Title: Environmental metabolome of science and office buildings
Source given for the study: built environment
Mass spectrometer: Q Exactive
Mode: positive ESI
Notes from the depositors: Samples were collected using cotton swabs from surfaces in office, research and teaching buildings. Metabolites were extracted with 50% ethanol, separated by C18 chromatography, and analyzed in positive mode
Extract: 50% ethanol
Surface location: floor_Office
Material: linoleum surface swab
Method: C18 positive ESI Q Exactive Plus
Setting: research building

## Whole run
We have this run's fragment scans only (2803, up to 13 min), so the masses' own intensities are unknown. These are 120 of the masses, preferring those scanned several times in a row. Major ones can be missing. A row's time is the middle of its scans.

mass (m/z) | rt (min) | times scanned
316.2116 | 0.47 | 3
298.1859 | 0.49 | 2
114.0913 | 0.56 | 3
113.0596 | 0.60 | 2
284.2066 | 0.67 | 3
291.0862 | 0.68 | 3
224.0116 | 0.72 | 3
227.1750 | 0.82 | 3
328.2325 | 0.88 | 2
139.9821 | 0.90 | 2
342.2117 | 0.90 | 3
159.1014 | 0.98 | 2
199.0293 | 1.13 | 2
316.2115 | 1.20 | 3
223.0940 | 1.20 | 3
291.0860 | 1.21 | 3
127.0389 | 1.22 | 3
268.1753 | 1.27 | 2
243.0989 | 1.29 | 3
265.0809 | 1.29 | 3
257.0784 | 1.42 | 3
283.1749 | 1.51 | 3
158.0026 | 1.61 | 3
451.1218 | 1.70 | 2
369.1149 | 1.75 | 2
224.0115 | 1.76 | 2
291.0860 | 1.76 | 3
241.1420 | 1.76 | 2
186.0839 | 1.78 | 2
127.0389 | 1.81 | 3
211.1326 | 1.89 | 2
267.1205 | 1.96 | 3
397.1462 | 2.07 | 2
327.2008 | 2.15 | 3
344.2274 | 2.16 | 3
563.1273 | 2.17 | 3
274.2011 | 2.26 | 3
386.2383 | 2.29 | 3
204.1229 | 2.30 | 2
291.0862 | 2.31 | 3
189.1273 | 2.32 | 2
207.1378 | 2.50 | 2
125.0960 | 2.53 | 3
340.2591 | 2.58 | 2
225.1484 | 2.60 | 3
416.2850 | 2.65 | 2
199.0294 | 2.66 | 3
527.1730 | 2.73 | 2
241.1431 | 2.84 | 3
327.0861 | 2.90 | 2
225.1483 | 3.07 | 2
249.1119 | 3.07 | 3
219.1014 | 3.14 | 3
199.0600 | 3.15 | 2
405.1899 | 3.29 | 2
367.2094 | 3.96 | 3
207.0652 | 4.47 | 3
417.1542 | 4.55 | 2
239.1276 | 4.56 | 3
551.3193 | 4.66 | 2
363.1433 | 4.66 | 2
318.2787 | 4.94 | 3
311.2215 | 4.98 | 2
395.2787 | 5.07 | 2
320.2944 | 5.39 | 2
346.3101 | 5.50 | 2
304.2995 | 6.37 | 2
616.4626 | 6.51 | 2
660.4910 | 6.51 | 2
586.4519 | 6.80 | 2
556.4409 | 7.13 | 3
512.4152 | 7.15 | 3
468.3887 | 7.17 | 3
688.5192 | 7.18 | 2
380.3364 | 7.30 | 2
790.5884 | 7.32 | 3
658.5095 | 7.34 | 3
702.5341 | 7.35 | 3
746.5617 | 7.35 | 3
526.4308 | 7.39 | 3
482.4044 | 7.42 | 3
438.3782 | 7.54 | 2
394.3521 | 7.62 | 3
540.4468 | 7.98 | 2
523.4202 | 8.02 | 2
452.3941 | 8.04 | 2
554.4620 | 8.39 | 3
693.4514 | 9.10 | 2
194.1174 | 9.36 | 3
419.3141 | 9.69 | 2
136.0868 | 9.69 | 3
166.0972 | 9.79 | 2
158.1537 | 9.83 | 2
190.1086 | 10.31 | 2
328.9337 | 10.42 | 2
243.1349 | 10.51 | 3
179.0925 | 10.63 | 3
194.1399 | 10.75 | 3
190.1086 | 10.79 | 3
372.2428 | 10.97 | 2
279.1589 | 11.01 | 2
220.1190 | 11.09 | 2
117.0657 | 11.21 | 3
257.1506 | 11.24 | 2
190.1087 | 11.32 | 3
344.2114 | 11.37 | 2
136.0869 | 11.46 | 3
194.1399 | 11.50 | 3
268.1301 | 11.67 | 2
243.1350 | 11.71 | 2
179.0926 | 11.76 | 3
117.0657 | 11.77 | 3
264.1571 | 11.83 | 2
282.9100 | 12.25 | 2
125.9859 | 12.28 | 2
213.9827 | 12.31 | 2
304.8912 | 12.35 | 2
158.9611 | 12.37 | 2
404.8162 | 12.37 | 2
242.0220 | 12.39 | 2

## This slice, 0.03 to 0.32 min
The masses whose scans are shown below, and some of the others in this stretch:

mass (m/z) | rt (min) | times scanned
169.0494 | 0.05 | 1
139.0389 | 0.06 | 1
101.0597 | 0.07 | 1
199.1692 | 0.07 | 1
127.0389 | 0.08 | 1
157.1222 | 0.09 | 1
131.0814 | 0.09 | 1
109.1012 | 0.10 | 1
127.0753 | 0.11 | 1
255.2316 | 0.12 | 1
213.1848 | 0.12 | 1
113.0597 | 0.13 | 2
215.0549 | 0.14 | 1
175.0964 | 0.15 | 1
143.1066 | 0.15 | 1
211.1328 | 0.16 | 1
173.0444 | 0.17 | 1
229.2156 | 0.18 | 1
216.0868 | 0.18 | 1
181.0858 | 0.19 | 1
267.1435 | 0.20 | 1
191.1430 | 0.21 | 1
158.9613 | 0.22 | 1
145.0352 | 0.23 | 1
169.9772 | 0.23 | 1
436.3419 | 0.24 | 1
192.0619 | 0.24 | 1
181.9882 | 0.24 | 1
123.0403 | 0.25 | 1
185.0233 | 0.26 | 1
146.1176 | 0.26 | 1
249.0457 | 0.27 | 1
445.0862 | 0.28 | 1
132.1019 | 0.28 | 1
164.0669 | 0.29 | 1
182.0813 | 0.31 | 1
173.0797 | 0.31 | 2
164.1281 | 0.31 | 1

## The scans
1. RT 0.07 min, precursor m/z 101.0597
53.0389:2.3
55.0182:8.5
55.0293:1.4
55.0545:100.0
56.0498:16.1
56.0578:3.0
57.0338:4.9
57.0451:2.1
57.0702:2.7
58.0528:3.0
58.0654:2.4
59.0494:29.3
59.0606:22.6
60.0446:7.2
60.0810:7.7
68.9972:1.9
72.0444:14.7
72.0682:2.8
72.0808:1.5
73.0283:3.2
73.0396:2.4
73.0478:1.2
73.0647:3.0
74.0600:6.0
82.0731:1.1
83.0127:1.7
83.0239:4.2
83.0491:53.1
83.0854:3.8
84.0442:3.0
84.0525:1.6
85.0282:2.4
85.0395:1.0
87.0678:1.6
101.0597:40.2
Likely 5-valerolactone, O=C1CCCCO1 or a close isomer (C5H8O2, [M+H]+). Class: Lactones.
Possible structures for C5H8O2 [M+H]+ (probability):
- 5-valerolactone, O=C1CCCCO1, p=48%
- Gamma-Valerolactone, CC1CCC(=O)O1, p=4%
- something else, p=48%
Peaks:
- 55.0182 = C3H3O+ (loss of C2H6O)
- 55.0545 = C4H7+ (loss of CH2O2)
- 57.0338 = C3H5O+ (loss of C2H4O)
- 59.0494 = C3H7O+ (loss of C2H2O)
- 83.0491 = C5H7O+ (loss of H2O)
- 101.0597 = C5H9O2+ precursor

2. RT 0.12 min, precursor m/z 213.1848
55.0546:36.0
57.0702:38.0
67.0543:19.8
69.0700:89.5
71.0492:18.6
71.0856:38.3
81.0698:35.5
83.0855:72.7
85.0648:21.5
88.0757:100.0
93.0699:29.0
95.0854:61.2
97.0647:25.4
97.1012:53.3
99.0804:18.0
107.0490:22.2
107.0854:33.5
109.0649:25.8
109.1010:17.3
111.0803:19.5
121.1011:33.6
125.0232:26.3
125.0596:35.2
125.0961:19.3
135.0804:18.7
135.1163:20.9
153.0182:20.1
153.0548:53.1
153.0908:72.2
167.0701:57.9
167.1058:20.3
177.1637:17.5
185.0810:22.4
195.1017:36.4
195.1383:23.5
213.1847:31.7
Ion C13H25O2+, likely [M+H]+ of C13H24O2; structure open.
Peaks:
- 55.0546 = C4H7+
- 57.0702 = C4H9+
- 67.0543 = C5H7+
- 69.0700 = C5H9+
- 71.0492 = C4H7O+
- 71.0856 = C5H11+
- 81.0698 = C6H9+
- 83.0855 = C6H11+
- 85.0648 = C5H9O+
- 93.0699 = C7H9+
- 95.0854 = C7H11+
- 97.0647 = C6H9O+
- 97.1012 = C7H13+
- 99.0804 = C6H11O+
- 107.0854 = C8H11+
- 109.0649 = C7H9O+
- 109.1010 = C8H13+
- 111.0803 = C7H11O+
- 125.0961 = C8H13O+ (loss of C5H12O)
- 135.1163 = C10H15+
- 177.1637 = C13H21+ (loss of 2 H2O)
- 213.1847 = C13H25O2+ precursor

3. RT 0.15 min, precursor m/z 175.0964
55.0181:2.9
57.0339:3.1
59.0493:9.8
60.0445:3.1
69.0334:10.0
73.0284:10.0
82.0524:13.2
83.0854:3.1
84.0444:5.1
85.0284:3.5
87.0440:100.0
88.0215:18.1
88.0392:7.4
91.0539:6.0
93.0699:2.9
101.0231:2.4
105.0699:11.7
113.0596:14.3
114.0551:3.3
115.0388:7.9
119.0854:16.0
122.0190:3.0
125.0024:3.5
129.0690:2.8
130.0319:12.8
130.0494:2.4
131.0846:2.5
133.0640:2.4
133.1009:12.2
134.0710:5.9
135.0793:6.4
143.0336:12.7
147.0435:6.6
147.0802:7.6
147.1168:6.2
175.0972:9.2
Ion formula probably C8H15O4+.
Peaks:
- 59.0493 = C3H7O+
- 69.0334 = C4H5O+
- 73.0284 = C3H5O2+
- 87.0440 = C4H7O2+ (loss of C4H8O2)
- 91.0539 = C7H7+
- 113.0596 = C6H9O2+ (loss of C2H6O2)
- 115.0388 = C5H7O3+ (loss of C3H8O)
- 175.0972 = C8H15O4+ precursor

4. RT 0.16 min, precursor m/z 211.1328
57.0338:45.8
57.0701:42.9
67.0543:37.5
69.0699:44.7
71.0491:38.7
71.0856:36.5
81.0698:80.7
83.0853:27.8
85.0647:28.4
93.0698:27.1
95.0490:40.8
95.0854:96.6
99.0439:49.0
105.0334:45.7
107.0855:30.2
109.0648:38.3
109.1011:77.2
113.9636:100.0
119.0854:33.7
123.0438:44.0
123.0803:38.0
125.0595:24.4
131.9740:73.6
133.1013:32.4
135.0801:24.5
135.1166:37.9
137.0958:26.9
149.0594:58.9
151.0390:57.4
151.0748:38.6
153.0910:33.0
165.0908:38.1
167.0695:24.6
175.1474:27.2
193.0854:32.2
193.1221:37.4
Ion C12H19O3+, likely [M+H]+ of C12H18O3; structure open.
Peaks:
- 57.0338 = C3H5O+
- 57.0701 = C4H9+
- 67.0543 = C5H7+
- 69.0699 = C5H9+
- 71.0491 = C4H7O+
- 71.0856 = C5H11+
- 81.0698 = C6H9+
- 83.0853 = C6H11+
- 85.0647 = C5H9O+
- 93.0698 = C7H9+
- 95.0490 = C6H7O+
- 95.0854 = C7H11+
- 99.0439 = C5H7O2+
- 105.0334 = C7H5O+
- 107.0855 = C8H11+
- 109.0648 = C7H9O+
- 109.1011 = C8H13+
- 119.0854 = C9H11+ (loss of C3H8O3)
- 123.0438 = C7H7O2+ (loss of C5H12O)
- 123.0803 = C8H11O+ (loss of C4H8O2)
- 125.0595 = C7H9O2+ (loss of C5H10O)
- 133.1013 = C10H13+ (loss of C2H6O3)
- 135.0801 = C9H11O+ (loss of C3H8O2)
- 135.1166 = C10H15+ (loss of C2H4O3)
- 137.0958 = C9H13O+ (loss of C3H6O2)
- 149.0594 = C9H9O2+
- 151.0748 = C9H11O2+ (loss of C3H8O)
- 153.0910 = C9H13O2+ (loss of C3H6O)
- 165.0908 = C10H13O2+ (loss of C2H6O)
- 167.0695 = C9H11O3+ (loss of C3H8)
- 193.1221 = C12H17O2+ (loss of H2O)

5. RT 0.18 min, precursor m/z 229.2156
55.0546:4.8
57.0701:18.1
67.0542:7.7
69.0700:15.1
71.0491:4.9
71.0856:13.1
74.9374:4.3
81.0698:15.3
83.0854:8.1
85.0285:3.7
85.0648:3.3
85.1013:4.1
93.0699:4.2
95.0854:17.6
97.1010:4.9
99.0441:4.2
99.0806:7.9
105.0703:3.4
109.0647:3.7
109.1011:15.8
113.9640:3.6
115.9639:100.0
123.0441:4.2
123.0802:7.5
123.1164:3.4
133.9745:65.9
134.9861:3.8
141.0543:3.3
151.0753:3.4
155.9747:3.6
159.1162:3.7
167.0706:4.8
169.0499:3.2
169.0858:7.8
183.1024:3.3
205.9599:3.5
Ion C14H29O2+, likely [M+H]+ of C14H28O2; structure open. Much of the strong signal is not assigned to this ion.

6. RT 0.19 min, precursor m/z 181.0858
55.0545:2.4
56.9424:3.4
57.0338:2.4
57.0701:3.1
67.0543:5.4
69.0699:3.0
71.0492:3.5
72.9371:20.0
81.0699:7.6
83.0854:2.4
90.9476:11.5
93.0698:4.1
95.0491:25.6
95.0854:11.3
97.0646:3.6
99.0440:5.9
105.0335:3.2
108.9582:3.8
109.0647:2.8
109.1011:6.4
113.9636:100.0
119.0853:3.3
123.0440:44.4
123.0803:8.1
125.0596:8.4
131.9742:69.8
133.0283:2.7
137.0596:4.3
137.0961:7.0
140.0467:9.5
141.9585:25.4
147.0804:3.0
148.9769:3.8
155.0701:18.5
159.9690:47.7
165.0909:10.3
Ion formula probably C10H13O3+. Much of the strong signal is not assigned to this ion.

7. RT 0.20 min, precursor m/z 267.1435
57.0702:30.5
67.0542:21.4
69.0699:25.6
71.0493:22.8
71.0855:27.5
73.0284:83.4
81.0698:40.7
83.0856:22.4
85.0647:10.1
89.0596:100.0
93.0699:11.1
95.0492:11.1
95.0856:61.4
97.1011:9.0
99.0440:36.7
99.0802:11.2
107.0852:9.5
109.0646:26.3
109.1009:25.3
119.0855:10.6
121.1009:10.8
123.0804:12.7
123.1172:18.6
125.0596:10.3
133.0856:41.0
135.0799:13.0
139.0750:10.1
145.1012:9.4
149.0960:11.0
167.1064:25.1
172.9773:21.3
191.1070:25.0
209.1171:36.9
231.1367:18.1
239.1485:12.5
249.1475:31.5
Ion C11H23O7+, likely [M+H]+ of C11H22O7; structure open.
Possible structures for C11H22O7 [M+H]+ (probability):
- O=COCCOCCOCCOCCOCCO (in silico), p=20%
- something else, p=80%
Peaks:
- 57.0702 = C4H9+
- 67.0542 = C5H7+
- 69.0699 = C5H9+
- 71.0493 = C4H7O+
- 71.0855 = C5H11+
- 73.0284 = C3H5O2+
- 81.0698 = C6H9+
- 83.0856 = C6H11+
- 85.0647 = C5H9O+
- 89.0596 = C4H9O2+
- 93.0699 = C7H9+
- 95.0492 = C6H7O+
- 95.0856 = C7H11+
- 97.1011 = C7H13+
- 99.0440 = C5H7O2+
- 99.0802 = C6H11O+
- 107.0852 = C8H11+
- 109.0646 = C7H9O+
- 109.1009 = C8H13+
- 119.0855 = C9H11+
- 121.1009 = C9H13+
- 123.0804 = C8H11O+
- 123.1172 = C9H15+
- 125.0596 = C7H9O2+
- 133.0856 = C6H13O3+
- 135.0799 = C9H11O+
- 139.0750 = C8H11O2+
- 149.0960 = C10H13O+
- 167.1064 = C10H15O2+
- 239.1485 = C10H23O6+ (loss of CO)

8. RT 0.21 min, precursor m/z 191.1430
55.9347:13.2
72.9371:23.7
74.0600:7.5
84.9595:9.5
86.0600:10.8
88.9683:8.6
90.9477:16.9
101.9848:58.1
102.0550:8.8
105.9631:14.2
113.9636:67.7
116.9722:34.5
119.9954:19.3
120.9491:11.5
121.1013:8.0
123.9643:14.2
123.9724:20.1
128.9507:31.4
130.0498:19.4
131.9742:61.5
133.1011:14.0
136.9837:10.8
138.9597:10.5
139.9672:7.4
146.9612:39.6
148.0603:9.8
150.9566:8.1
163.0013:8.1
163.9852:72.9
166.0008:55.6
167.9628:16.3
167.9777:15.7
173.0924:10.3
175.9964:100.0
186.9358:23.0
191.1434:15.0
Ion formula C13H19O+; adduct and structure open. A better scan would help confirm this. Much of the strong signal is not assigned to this ion.

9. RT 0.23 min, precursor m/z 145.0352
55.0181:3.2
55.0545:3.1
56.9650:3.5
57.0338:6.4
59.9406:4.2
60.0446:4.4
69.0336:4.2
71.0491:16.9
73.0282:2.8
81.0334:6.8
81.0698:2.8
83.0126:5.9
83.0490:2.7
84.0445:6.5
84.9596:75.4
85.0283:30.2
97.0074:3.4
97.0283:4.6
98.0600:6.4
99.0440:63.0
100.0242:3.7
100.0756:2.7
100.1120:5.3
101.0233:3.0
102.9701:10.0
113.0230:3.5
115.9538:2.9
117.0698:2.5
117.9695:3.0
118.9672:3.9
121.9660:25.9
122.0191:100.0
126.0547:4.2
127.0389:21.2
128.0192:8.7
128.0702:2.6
By mass alone: 99.0440 C5H7O2+, 85.0283 C4H5O2+, 84.0445 C4H6NO+, 83.0126 C4H3O2+, 81.0334 C5H5O+, 71.0491 C4H7O+.

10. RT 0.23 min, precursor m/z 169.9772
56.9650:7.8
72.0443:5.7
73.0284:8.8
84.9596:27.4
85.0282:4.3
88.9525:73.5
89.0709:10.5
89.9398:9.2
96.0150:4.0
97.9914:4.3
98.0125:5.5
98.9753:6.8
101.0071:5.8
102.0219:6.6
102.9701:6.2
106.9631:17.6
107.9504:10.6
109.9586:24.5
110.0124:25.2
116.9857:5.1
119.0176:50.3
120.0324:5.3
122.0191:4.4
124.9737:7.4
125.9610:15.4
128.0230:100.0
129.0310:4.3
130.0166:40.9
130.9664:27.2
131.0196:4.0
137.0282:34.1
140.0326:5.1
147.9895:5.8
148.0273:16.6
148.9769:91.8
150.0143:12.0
Likely inorganic or metal-containing ion. A better scan would help confirm this.

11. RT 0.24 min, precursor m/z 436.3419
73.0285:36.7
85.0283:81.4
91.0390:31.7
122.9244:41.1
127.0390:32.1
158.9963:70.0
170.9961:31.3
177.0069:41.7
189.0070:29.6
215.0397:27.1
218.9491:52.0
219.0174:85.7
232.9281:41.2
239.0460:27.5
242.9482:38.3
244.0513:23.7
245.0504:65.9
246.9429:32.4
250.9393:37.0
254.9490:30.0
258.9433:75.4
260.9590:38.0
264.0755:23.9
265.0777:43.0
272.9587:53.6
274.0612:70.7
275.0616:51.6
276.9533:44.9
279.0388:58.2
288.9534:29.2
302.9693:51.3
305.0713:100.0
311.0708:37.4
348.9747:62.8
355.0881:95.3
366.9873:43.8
Ion formula probably C26H46NO4+. Much of the strong signal is not assigned to this ion.

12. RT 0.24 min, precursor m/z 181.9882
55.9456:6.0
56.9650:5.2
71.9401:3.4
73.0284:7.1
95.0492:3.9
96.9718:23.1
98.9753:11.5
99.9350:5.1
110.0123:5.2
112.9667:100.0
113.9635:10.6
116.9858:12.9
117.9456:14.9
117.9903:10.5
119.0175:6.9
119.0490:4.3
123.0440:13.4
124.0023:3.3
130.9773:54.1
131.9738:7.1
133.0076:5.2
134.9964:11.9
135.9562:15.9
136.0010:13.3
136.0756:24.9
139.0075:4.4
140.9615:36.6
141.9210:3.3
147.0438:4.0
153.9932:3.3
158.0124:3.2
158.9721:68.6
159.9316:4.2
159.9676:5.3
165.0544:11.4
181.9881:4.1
Likely inorganic or metal-containing ion. A better scan would help confirm this.

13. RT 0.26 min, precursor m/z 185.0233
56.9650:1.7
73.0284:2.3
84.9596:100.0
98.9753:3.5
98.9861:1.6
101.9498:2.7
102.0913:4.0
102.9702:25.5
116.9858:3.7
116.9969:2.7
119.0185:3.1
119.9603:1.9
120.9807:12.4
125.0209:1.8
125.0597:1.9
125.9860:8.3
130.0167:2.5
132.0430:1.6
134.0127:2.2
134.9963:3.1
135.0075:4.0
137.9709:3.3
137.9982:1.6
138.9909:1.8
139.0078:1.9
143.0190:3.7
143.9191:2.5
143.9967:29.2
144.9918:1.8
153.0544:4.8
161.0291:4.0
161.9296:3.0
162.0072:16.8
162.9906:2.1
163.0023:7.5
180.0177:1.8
Probably not a sample metabolite as such: calcium adduct ion, CaC5H9N2O3+.

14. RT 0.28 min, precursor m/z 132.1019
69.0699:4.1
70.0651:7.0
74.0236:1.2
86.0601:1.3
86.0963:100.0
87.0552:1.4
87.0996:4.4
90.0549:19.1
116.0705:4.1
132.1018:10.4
[M+H]+ of C6H13NO2; a weak lead is Leucine, CC(C)CC(N)C(=O)O or something close to it.
Peaks:
- 69.0699 = C5H9+ (loss of CH5NO2)
- 70.0651 = C4H8N+ (loss of C2H6O2)
- 86.0963 = C5H12N+ (loss of CH2O2)
- 90.0549 = C3H8NO2+ (loss of C3H6)
- 116.0705 = C5H10NO2+ (loss of CH4)
- 132.1018 = C6H14NO2+ precursor

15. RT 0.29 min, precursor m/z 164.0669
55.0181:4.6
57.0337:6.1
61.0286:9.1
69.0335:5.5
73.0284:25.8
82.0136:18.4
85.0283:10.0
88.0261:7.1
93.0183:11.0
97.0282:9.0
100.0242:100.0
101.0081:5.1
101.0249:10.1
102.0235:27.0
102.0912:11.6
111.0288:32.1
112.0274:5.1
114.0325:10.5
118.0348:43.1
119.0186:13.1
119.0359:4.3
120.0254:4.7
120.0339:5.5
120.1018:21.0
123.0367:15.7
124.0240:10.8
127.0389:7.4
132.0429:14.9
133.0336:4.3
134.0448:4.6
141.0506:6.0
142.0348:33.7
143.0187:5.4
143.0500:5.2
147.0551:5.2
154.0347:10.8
By mass alone: 97.0282 C5H5O2+, 85.0283 C4H5O2+, 73.0284 C3H5O2+, 69.0335 C4H5O+, 61.0286 C2H5O2+, 57.0337 C3H5O+.

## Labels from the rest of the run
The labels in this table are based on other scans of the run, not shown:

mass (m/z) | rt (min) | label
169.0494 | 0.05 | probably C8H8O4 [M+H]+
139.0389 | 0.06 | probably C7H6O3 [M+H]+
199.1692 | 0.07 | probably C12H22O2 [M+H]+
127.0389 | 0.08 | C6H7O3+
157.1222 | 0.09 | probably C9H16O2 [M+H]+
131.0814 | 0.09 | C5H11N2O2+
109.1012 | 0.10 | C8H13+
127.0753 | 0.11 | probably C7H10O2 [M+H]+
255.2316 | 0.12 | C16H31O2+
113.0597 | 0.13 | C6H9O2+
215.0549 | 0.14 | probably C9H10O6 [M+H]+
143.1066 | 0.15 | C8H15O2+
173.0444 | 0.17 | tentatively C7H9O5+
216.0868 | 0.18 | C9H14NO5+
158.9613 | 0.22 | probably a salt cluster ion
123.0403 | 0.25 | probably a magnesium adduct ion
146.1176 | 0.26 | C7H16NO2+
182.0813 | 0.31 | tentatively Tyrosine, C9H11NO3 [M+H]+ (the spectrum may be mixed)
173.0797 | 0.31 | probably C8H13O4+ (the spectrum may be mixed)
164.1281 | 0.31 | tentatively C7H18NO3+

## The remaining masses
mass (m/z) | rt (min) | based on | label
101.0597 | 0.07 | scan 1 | likely 5-valerolactone or an isomer, C5H8O2 [M+H]+
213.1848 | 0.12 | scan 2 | probably C13H24O2 [M+H]+
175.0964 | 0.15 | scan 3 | tentatively C8H15O4+
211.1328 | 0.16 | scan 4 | probably C12H18O3 [M+H]+
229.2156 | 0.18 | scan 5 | probably C14H28O2 [M+H]+ (the spectrum may be mixed)
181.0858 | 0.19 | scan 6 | tentatively C10H13O3+ (the spectrum may be mixed)
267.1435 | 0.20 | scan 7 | probably C11H22O7 [M+H]+
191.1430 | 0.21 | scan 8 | probably C13H19O+ (the spectrum may be mixed)
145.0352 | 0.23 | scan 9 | unknown
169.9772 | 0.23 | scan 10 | probably an inorganic or metal-containing ion
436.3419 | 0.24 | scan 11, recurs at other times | tentatively C26H46NO4+ (the spectrum may be mixed) (perhaps background, or a peak's tail)
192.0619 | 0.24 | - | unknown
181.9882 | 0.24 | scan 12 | probably an inorganic or metal-containing ion
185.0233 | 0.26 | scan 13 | probably a calcium adduct ion
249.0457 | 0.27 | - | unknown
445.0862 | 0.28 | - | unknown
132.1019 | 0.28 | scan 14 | tentatively Leucine or an isomer, C6H13NO2 [M+H]+
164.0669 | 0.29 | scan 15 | unknown